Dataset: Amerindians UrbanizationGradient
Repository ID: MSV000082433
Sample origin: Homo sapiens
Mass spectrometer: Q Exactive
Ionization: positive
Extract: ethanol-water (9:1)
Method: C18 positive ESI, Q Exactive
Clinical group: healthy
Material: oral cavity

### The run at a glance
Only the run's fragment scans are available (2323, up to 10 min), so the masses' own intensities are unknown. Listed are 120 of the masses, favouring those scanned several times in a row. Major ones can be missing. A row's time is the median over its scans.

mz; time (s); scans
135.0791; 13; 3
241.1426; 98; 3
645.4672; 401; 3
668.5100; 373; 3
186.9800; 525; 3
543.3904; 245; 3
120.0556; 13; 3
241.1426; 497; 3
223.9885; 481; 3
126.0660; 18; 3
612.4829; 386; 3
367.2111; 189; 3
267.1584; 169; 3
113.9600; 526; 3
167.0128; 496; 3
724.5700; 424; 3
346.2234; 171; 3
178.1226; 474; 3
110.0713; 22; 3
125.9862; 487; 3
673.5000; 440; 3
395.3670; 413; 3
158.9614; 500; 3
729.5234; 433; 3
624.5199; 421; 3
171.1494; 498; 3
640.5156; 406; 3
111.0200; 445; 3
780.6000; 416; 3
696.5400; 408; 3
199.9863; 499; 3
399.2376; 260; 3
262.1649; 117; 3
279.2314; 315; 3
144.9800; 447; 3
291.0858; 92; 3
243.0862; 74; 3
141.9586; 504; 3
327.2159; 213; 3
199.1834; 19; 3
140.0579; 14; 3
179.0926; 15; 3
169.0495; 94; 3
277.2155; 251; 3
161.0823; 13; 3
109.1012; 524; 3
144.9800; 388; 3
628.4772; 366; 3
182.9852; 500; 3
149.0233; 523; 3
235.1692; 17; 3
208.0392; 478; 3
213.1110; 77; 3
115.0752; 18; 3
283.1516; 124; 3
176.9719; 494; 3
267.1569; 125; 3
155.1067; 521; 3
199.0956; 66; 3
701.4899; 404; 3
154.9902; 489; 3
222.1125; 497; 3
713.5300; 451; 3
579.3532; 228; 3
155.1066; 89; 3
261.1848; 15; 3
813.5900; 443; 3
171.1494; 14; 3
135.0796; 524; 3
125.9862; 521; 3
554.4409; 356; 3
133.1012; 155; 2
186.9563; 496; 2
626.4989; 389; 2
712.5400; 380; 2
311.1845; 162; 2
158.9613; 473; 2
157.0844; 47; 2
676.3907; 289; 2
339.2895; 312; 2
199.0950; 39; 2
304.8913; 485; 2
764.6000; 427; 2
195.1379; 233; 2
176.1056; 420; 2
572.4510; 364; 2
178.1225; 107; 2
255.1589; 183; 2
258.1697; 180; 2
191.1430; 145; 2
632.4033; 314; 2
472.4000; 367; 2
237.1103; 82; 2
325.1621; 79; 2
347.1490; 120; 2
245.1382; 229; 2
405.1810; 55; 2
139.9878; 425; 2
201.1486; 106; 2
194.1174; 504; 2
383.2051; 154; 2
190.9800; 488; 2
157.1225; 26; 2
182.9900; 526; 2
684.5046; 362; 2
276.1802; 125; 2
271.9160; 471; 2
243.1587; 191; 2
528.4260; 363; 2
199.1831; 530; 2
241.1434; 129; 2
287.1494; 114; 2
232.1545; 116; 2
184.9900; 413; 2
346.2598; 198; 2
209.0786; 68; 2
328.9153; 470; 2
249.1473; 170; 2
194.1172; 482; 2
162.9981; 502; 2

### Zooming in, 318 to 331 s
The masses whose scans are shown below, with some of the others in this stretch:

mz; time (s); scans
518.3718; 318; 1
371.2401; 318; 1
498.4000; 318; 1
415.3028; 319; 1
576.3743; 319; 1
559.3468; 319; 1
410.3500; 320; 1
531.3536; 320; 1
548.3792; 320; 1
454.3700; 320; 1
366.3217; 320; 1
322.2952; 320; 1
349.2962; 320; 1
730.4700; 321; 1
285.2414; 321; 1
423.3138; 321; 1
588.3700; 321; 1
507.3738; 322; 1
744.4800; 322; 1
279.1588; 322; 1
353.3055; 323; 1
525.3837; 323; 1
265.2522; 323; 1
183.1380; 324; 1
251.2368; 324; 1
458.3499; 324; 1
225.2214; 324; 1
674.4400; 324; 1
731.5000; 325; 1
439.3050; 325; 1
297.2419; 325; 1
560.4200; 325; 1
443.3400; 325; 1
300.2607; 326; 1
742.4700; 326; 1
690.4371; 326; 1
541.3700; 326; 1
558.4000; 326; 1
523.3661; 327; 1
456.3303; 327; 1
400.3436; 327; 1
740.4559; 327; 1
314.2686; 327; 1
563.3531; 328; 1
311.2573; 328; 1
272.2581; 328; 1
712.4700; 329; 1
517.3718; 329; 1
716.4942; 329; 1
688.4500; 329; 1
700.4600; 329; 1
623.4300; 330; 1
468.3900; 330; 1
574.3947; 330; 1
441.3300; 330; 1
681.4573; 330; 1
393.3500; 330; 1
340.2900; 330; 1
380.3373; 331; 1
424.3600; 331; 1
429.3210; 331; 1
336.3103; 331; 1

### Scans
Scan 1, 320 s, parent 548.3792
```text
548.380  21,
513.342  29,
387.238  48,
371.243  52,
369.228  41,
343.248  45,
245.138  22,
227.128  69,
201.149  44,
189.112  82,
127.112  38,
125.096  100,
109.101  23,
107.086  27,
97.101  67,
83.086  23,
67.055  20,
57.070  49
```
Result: Ion formula probably C28H54NO9+.
Annotated peaks: 548.380 C28H54NO9+ (precursor); 513.342 C28H49O8+; 387.238 C20H35O7+; 371.243 C20H35O6+; 343.248 C19H35O5+; 245.138 C12H21O5+; 227.128 C12H19O4+; 201.149 C11H21O3+; 189.112 C9H17O4+; 127.112 C8H15O+; 109.101 C8H13+; 107.086 C8H11+; 97.101 C7H13+; 83.086 C6H11+; 67.055 C5H7+; 57.070 C4H9+

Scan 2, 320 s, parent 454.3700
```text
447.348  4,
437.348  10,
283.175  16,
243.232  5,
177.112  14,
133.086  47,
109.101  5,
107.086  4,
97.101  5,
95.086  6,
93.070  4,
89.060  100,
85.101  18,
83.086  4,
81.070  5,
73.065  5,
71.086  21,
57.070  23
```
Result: [M+NH4]+ of C23H48O7; a weak lead is CCCCCCCCCCCOCCOCCOCCOCCOCCOCCO or something close to it. Likely class: Organooxygen compounds.
Annotated peaks: 437.348 C23H49O7+; 283.175 C12H27O7+; 243.232 C15H31O2+; 177.112 C8H17O4+; 109.101 C8H13+; 97.101 C7H13+; 95.086 C7H11+; 89.060 C4H9O2+; 85.101 C6H13+; 83.086 C6H11+; 81.070 C6H9+; 73.065 C4H9O+; 71.086 C5H11+; 57.070 C4H9+

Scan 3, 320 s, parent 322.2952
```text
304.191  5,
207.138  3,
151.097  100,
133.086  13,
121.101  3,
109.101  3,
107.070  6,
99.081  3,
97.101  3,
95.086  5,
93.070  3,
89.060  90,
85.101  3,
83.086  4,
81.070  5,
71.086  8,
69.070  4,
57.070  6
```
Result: [M+NH4]+ of C17H36O4; a weak lead is 2-[2-(2-undecoxyethoxy)ethoxy]ethanol, CCCCCCCCCCCOCCOCCOCCO or something close to it. Likely class: Organooxygen compounds.
Annotated peaks: 151.097 C6H15O4+; 107.070 C4H11O3+; 95.086 C7H11+; 81.070 C6H9+; 71.086 C5H11+; 57.070 C4H9+

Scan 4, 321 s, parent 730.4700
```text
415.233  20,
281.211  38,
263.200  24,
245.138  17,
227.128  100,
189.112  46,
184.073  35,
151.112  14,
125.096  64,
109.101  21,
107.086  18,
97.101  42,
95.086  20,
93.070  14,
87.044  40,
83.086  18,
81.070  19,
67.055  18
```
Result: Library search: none. Formula candidates: C38H68NO12+ 0.12. Small ions: 109.101 C8H13+, 107.086 C8H11+, 97.101 C7H13+, 95.086 C7H11+, 93.070 C7H9+, 87.044 C4H7O2+, 83.086 C6H11+, 81.070 C6H9+, 67.055 C5H7+.

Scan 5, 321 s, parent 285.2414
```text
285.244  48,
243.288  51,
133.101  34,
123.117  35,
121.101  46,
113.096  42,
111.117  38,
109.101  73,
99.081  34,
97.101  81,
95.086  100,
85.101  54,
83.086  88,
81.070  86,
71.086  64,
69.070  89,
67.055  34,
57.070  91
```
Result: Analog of FA 18:2;O; mass difference -12.0000, -C. That gives C17H32O3 ([M+H]+). Treat the relationship as a lead only.
Annotated peaks: 285.244 C17H33O3+ (precursor); 123.117 C9H15+; 113.096 C7H13O+; 111.117 C8H15+; 109.101 C8H13+; 99.081 C6H11O+; 97.101 C7H13+; 95.086 C7H11+; 85.101 C6H13+; 83.086 C6H11+; 81.070 C6H9+; 71.086 C5H11+; 69.070 C5H9+; 67.055 C5H7+; 57.070 C4H9+

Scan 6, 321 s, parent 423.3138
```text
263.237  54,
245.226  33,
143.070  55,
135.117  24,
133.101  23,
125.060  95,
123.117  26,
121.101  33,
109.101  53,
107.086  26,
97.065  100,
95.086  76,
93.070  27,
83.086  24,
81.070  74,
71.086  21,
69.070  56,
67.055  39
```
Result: Likely formula C25H42O5 ([M+H]+, ion C25H43O5+).
Annotated peaks: 263.237 C18H31O+; 245.226 C18H29+; 143.070 C7H11O3+; 135.117 C10H15+; 125.060 C7H9O2+; 123.117 C9H15+; 109.101 C8H13+; 107.086 C8H11+; 97.065 C6H9O+; 95.086 C7H11+; 93.070 C7H9+; 83.086 C6H11+; 81.070 C6H9+; 71.086 C5H11+; 69.070 C5H9+; 67.055 C5H7+

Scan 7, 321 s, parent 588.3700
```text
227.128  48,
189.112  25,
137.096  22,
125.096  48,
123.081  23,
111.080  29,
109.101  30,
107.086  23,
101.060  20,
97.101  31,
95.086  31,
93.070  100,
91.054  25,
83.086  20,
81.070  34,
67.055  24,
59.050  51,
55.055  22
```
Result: Likely formula C30H50O10 ([M+NH4]+, ion C30H54NO10+).
Annotated peaks: 227.128 C12H19O4+; 189.112 C9H17O4+; 137.096 C9H13O+; 111.080 C7H11O+; 109.101 C8H13+; 107.086 C8H11+; 101.060 C5H9O2+; 97.101 C7H13+; 95.086 C7H11+; 93.070 C7H9+; 91.054 C7H7+; 83.086 C6H11+; 81.070 C6H9+; 67.055 C5H7+; 59.050 C3H7O+; 55.055 C4H7+

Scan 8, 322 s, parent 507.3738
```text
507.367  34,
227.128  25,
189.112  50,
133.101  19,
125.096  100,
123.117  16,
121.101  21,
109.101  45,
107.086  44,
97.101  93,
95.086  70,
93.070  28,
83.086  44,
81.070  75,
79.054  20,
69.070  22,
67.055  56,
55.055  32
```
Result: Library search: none. No formula scored well. Small ions: 123.117 C9H15+, 109.101 C8H13+, 107.086 C8H11+, 97.101 C7H13+, 95.086 C7H11+, 93.070 C7H9+, 83.086 C6H11+, 81.070 C6H9+, 79.054 C6H7+, 69.070 C5H9+, 67.055 C5H7+, 55.055 C4H7+.

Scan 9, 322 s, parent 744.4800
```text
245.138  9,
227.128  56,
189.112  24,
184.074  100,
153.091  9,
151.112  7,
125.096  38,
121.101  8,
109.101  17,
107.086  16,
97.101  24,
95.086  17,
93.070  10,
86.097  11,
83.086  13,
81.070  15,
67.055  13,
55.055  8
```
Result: Probably PS 33:3, C39H70NO10P, as [M+H]+.
Annotated peaks: 245.138 C12H21O5+; 227.128 C12H19O4+; 189.112 C9H17O4+; 184.074 C5H15NO4P+; 151.112 C10H15O+; 109.101 C8H13+; 107.086 C8H11+; 97.101 C7H13+; 95.086 C7H11+; 93.070 C7H9+; 86.097 C5H12N+; 83.086 C6H11+; 81.070 C6H9+; 67.055 C5H7+; 55.055 C4H7+

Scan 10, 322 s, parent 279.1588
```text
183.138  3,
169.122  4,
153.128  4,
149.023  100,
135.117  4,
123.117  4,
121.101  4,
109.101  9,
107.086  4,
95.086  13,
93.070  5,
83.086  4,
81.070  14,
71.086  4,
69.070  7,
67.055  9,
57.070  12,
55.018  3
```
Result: Likely formula C16H22O4 ([M+H]+, ion C16H23O4+). Likely class: Benzene and substituted derivatives.
Annotated peaks: 153.128 C10H17O+; 149.023 C8H5O3+; 135.117 C10H15+; 123.117 C9H15+; 109.101 C8H13+; 107.086 C8H11+; 95.086 C7H11+; 93.070 C7H9+; 81.070 C6H9+; 71.086 C5H11+; 69.070 C5H9+; 67.055 C5H7+; 57.070 C4H9+

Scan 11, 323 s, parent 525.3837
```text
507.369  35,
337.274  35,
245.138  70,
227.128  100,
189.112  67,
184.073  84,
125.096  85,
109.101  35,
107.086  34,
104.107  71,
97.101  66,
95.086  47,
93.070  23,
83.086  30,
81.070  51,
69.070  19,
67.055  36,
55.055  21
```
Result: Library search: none. No formula scored well. Small ions: 109.101 C8H13+, 107.086 C8H11+, 104.107 C5H14NO+, 97.101 C7H13+, 95.086 C7H11+, 93.070 C7H9+, 83.086 C6H11+, 81.070 C6H9+, 69.070 C5H9+, 67.055 C5H7+, 55.055 C4H7+. Often a marker: 104.107 (choline); isomers are possible.

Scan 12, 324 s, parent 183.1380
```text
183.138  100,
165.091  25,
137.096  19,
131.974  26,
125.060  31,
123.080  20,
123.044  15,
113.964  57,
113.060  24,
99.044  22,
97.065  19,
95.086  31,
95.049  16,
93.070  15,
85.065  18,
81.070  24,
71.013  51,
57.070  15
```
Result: Likely formula C11H18O2 ([M+H]+, ion C11H19O2+).
Annotated peaks: 183.138 C11H19O2+ (precursor); 137.096 C9H13O+; 125.060 C7H9O2+; 113.060 C6H9O2+; 99.044 C5H7O2+; 97.065 C6H9O+; 95.086 C7H11+; 95.049 C6H7O+; 93.070 C7H9+; 85.065 C5H9O+; 81.070 C6H9+; 71.013 C3H3O2+; 57.070 C4H9+

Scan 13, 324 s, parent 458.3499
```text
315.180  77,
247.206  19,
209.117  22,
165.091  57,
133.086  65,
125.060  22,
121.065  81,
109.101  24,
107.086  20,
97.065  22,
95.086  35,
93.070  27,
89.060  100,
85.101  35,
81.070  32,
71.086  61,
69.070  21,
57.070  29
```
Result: Likely formula C25H44O6 ([M+NH4]+, ion C25H48NO6+).
Possible structures for C25H44O6 [M+NH4]+ (probability): CCCCCCC(C)(C)c1ccc(OCCOCCOCCOCCOCCO)cc1 0.15; CCCCCCCCCc1ccc(OCCOCCOCCOCCOCCO)cc1 0.12; none of these 0.73
Annotated peaks: 315.180 C16H27O6+; 247.206 C17H27O+; 209.117 C12H17O3+; 165.091 C10H13O2+; 125.060 C7H9O2+; 121.065 C8H9O+; 109.101 C8H13+; 107.086 C8H11+; 97.065 C6H9O+; 95.086 C7H11+; 93.070 C7H9+; 85.101 C6H13+; 81.070 C6H9+; 71.086 C5H11+; 69.070 C5H9+; 57.070 C4H9+

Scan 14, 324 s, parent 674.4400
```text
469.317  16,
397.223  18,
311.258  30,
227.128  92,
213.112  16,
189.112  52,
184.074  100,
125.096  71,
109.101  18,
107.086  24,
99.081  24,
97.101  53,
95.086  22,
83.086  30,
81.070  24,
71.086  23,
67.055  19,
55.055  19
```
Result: Tentatively the lipid PS O-29:3 (C35H64NO9P, [M+H]+).
Annotated peaks: 311.258 C19H35O3+; 227.128 C12H19O4+; 213.112 C11H17O4+; 189.112 C9H17O4+; 184.074 C5H15NO4P+; 109.101 C8H13+; 107.086 C8H11+; 99.081 C6H11O+; 97.101 C7H13+; 95.086 C7H11+; 83.086 C6H11+; 81.070 C6H9+; 71.086 C5H11+; 67.055 C5H7+; 55.055 C4H7+

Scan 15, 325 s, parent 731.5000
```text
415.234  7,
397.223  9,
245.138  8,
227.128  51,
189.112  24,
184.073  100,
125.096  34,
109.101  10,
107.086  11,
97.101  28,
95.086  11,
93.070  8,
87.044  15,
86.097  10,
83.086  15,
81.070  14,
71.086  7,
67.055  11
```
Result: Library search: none. No formula scored well. Small ions: 109.101 C8H13+, 107.086 C8H11+, 97.101 C7H13+, 95.086 C7H11+, 93.070 C7H9+, 87.044 C4H7O2+, 86.097 C5H12N+, 83.086 C6H11+, 81.070 C6H9+, 71.086 C5H11+, 67.055 C5H7+.

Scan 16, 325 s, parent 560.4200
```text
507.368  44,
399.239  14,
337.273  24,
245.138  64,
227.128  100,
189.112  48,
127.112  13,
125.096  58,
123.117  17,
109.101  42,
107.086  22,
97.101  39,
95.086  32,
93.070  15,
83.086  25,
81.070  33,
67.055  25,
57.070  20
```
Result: Ion formula probably C30H58NO8+.
Annotated peaks: 507.368 C30H51O6+; 337.273 C21H37O3+; 245.138 C12H21O5+; 227.128 C12H19O4+; 189.112 C9H17O4+; 127.112 C8H15O+; 123.117 C9H15+; 109.101 C8H13+; 107.086 C8H11+; 97.101 C7H13+; 95.086 C7H11+; 93.070 C7H9+; 83.086 C6H11+; 81.070 C6H9+; 67.055 C5H7+; 57.070 C4H9+

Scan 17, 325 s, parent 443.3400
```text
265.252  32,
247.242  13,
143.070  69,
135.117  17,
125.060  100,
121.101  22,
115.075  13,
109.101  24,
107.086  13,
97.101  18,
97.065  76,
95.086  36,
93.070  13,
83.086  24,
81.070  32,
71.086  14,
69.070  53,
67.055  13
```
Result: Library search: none. Formula candidates: C24H48N2O3P+ 0.11. Small ions: 135.117 C10H15+, 109.101 C8H13+, 107.086 C8H11+, 97.101 C7H13+, 95.086 C7H11+, 93.070 C7H9+, 83.086 C6H11+, 81.070 C6H9+, 71.086 C5H11+, 69.070 C5H9+, 67.055 C5H7+.

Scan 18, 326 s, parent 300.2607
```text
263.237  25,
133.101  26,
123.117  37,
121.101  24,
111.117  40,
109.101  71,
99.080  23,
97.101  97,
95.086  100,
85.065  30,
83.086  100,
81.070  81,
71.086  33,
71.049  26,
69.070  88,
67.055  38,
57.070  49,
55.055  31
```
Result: Ion formula probably C18H35O3+. What was isolated is the M+1 isotope of that ion.

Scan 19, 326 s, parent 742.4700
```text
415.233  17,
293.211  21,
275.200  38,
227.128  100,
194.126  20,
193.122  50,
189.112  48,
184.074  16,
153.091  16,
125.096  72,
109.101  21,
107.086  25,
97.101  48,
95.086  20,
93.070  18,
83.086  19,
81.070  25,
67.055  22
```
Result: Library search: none. No formula scored well. Small ions: 109.101 C8H13+, 107.086 C8H11+, 97.101 C7H13+, 95.086 C7H11+, 93.070 C7H9+, 83.086 C6H11+, 81.070 C6H9+, 67.055 C5H7+.

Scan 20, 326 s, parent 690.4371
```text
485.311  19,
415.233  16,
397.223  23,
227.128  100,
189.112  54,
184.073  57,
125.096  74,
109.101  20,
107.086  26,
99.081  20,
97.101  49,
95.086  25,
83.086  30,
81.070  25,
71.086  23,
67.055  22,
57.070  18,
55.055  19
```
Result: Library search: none. Formula candidates: C35H65NO10P+ 0.13. Small ions: 109.101 C8H13+, 107.086 C8H11+, 97.101 C7H13+, 95.086 C7H11+, 83.086 C6H11+, 81.070 C6H9+, 71.086 C5H11+, 67.055 C5H7+, 57.070 C4H9+, 55.055 C4H7+.

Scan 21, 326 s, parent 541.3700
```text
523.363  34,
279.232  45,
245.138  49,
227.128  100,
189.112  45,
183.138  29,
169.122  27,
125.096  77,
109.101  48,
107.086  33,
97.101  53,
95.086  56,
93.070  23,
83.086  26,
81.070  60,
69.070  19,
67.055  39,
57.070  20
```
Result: Ion formula probably C30H53O8+.
Annotated peaks: 523.363 C30H51O7+; 279.232 C18H31O2+; 245.138 C12H21O5+; 227.128 C12H19O4+; 189.112 C9H17O4+; 183.138 C11H19O2+; 169.122 C10H17O2+; 109.101 C8H13+; 107.086 C8H11+; 97.101 C7H13+; 95.086 C7H11+; 93.070 C7H9+; 83.086 C6H11+; 81.070 C6H9+; 69.070 C5H9+; 67.055 C5H7+; 57.070 C4H9+

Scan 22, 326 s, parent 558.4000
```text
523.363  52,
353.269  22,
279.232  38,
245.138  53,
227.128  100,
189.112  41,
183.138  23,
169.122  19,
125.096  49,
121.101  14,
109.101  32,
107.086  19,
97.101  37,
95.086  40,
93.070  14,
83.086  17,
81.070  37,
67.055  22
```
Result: Ion formula probably C30H56NO8+.
Annotated peaks: 523.363 C30H51O7+; 353.269 C21H37O4+; 279.232 C18H31O2+; 245.138 C12H21O5+; 227.128 C12H19O4+; 189.112 C9H17O4+; 183.138 C11H19O2+; 169.122 C10H17O2+; 109.101 C8H13+; 107.086 C8H11+; 97.101 C7H13+; 95.086 C7H11+; 93.070 C7H9+; 83.086 C6H11+; 81.070 C6H9+; 67.055 C5H7+

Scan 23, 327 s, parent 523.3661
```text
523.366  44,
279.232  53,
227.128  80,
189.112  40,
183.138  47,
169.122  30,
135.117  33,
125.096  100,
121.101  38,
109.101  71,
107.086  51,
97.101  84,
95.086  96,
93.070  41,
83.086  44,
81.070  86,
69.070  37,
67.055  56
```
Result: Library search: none. Formula candidates: C27H55O7S+ 0.18. Small ions: 135.117 C10H15+, 109.101 C8H13+, 107.086 C8H11+, 97.101 C7H13+, 95.086 C7H11+, 93.070 C7H9+, 83.086 C6H11+, 81.070 C6H9+, 69.070 C5H9+, 67.055 C5H7+.

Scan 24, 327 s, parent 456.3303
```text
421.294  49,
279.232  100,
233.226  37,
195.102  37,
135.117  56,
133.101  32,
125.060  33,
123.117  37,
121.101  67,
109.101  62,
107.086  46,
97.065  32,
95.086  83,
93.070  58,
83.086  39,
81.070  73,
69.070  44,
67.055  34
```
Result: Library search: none. Formula candidates: C25H46NO6+ 0.55. If C25H46NO6+: fragment formulas: 421.294 C25H41O5+, 279.232 C18H31O2+, 233.226 C17H29+, 195.102 C11H15O3+, 135.117 C10H15+, 125.060 C7H9O2+, 123.117 C9H15+, 109.101 C8H13+, 107.086 C8H11+, 97.065 C6H9O+, 95.086 C7H11+, 93.070 C7H9+, 83.086 C6H11+, 81.070 C6H9+, 69.070 C5H9+, 67.055 C5H7+. Precursor loses H2O + NH3 to 421.294.

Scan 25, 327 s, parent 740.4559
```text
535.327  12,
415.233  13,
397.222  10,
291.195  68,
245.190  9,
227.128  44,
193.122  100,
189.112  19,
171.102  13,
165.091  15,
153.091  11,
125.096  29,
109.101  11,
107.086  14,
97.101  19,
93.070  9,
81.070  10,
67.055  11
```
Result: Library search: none. Formula candidates: C39H66NO12+ 0.18. Small ions: 109.101 C8H13+, 107.086 C8H11+, 97.101 C7H13+, 93.070 C7H9+, 81.070 C6H9+, 67.055 C5H7+.

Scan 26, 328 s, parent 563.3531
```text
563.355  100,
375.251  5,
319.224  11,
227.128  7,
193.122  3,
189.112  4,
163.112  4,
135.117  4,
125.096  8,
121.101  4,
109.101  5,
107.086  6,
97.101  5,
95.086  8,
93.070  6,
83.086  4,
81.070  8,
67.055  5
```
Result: Likely formula C30H52O8 ([M+Na]+, ion C30H52NaO8+). A better scan would help confirm this.
Annotated peaks: 563.355 C30H52NaO8+ (precursor); 319.224 C18H32NaO3+; 227.128 C12H19O4+; 193.122 C12H17O2+; 189.112 C9H17O4+; 163.112 C11H15O+; 135.117 C10H15+; 109.101 C8H13+; 107.086 C8H11+; 97.101 C7H13+; 95.086 C7H11+; 93.070 C7H9+; 83.086 C6H11+; 81.070 C6H9+; 67.055 C5H7+

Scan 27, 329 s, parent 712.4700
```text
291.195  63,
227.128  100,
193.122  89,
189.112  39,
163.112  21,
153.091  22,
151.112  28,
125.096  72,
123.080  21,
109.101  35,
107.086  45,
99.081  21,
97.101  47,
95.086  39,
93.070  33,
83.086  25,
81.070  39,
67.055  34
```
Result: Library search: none. Formula candidates: C42H67NO6P+ 0.16. Small ions: 109.101 C8H13+, 107.086 C8H11+, 97.101 C7H13+, 95.086 C7H11+, 93.070 C7H9+, 83.086 C6H11+, 81.070 C6H9+, 67.055 C5H7+.

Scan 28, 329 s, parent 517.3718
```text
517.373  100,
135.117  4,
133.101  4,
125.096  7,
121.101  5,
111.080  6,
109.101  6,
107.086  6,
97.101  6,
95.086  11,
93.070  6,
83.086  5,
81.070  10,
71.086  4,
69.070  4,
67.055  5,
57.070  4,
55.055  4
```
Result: Ion formula probably C28H53O8+. A better scan would help confirm this.
Annotated peaks: 517.373 C28H53O8+ (precursor); 135.117 C10H15+; 111.080 C7H11O+; 109.101 C8H13+; 107.086 C8H11+; 97.101 C7H13+; 95.086 C7H11+; 93.070 C7H9+; 83.086 C6H11+; 81.070 C6H9+; 71.086 C5H11+; 69.070 C5H9+; 67.055 C5H7+; 57.070 C4H9+; 55.055 C4H7+

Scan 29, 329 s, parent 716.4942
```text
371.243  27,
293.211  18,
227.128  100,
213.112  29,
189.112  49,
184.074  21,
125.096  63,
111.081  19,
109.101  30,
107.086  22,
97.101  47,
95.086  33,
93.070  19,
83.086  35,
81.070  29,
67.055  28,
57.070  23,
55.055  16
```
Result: Likely formula C38H66O11 ([M+NH4]+, ion C38H70NO11+).
Annotated peaks: 371.243 C20H35O6+; 293.211 C18H29O3+; 227.128 C12H19O4+; 213.112 C11H17O4+; 189.112 C9H17O4+; 111.081 C7H11O+; 109.101 C8H13+; 107.086 C8H11+; 97.101 C7H13+; 95.086 C7H11+; 93.070 C7H9+; 83.086 C6H11+; 81.070 C6H9+; 67.055 C5H7+; 57.070 C4H9+; 55.055 C4H7+

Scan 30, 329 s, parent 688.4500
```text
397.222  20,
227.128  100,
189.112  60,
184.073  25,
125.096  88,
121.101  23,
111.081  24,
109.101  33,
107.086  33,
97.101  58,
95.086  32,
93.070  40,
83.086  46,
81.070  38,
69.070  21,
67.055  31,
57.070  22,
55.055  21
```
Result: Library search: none. No formula scored well. Small ions: 109.101 C8H13+, 107.086 C8H11+, 97.101 C7H13+, 95.086 C7H11+, 93.070 C7H9+, 83.086 C6H11+, 81.070 C6H9+, 69.070 C5H9+, 67.055 C5H7+, 57.070 C4H9+, 55.055 C4H7+.

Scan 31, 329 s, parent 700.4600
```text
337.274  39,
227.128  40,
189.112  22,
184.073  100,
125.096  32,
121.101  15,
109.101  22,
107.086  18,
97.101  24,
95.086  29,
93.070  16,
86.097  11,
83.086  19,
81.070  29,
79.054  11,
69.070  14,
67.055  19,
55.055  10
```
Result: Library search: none. No formula scored well. Small ions: 109.101 C8H13+, 107.086 C8H11+, 97.101 C7H13+, 95.086 C7H11+, 93.070 C7H9+, 86.097 C5H12N+, 83.086 C6H11+, 81.070 C6H9+, 79.054 C6H7+, 69.070 C5H9+, 67.055 C5H7+, 55.055 C4H7+.

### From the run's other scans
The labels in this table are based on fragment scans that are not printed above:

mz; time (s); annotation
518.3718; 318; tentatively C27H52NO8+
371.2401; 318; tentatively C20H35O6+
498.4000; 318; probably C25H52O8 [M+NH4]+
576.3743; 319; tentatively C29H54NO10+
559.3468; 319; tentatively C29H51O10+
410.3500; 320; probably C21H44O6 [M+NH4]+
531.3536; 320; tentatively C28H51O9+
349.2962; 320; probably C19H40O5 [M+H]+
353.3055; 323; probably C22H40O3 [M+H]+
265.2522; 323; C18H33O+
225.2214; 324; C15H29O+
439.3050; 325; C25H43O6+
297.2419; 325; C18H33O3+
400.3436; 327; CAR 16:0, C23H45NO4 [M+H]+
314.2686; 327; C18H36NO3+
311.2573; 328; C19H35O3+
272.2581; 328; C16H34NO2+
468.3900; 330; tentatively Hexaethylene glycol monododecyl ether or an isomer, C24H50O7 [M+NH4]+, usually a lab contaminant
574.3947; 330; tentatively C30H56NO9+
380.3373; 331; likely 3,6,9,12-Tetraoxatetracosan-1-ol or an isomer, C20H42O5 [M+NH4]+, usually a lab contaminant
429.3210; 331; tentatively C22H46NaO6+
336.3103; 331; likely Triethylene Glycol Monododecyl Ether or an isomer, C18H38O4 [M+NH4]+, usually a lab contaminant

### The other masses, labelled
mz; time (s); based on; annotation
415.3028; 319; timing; probably [M+Na]+ of the molecule that gives 410.3500 (C21H44O6)
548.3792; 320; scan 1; tentatively C28H54NO9+
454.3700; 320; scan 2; tentatively CCCCCCCCCCCOCCOCCOCCOCCOCCOCCO or an isomer, C23H48O7 [M+NH4]+, usually a lab contaminant
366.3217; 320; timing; probably [M+NH4]+ of the molecule that gives 349.2962 (C19H40O5)
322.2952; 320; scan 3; tentatively 2-[2-(2-undecoxyethoxy)ethoxy]ethanol or an isomer, C17H36O4 [M+NH4]+, usually a lab contaminant
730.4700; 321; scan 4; unlabelled
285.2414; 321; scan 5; probably C17H32O3 [M+H]+
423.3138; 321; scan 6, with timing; probably [M+H-H2O]+ of the molecule that gives 458.3499 (C25H44O6)
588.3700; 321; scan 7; probably C30H50O10 [M+NH4]+
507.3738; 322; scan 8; unlabelled
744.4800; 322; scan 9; likely PS 33:3, C39H70NO10P [M+H]+
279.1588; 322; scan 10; probably C16H22O4 [M+H]+
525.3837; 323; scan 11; unlabelled
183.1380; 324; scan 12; probably C11H18O2 [M+H]+
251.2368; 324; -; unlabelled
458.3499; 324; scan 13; probably C25H44O6 [M+NH4]+
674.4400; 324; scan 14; tentatively PS O-29:3, C35H64NO9P [M+H]+
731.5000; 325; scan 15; unlabelled
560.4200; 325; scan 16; tentatively C30H58NO8+
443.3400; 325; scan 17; unlabelled
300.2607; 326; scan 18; perhaps an isotope peak of C18H35O3+
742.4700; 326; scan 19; unlabelled
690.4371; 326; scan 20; unlabelled
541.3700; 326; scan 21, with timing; probably [M+H]+ of the molecule that gives 563.3531 (C30H52O8)
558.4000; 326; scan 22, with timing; probably [M+NH4]+ of the molecule that gives 563.3531 (C30H52O8)
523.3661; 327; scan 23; unlabelled
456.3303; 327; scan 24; unlabelled
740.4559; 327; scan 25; unlabelled
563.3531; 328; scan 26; probably C30H52O8 [M+Na]+
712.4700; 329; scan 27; unlabelled
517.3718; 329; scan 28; tentatively C28H53O8+
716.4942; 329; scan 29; probably C38H66O11 [M+NH4]+
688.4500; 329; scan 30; unlabelled
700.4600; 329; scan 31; unlabelled
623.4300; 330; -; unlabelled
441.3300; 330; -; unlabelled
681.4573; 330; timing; probably [M+H-H2O]+ of the molecule that gives 716.4942 (C38H66O11)
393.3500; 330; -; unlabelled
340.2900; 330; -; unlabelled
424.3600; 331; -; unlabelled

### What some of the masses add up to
- At 320 s, 2 masses probably come from one molecule, C21H44O6: 410.3500 [M+NH4]+ and 415.3028 [M+Na]+.
- At 320 s, 2 masses probably come from one molecule, C19H40O5: 349.2962 [M+H]+ and 366.3217 [M+NH4]+.
- At 324 s, 2 masses probably come from one molecule, C25H44O6: 458.3499 [M+NH4]+ and 423.3138 [M+H-H2O]+.
- At 328 s, 3 masses probably come from one molecule, C30H52O8: 563.3531 [M+Na]+, 541.3700 [M+H]+ and 558.4000 [M+NH4]+.
- At 329 s, 2 masses probably come from one molecule, C38H66O11: 716.4942 [M+NH4]+ and 681.4573 [M+H-H2O]+.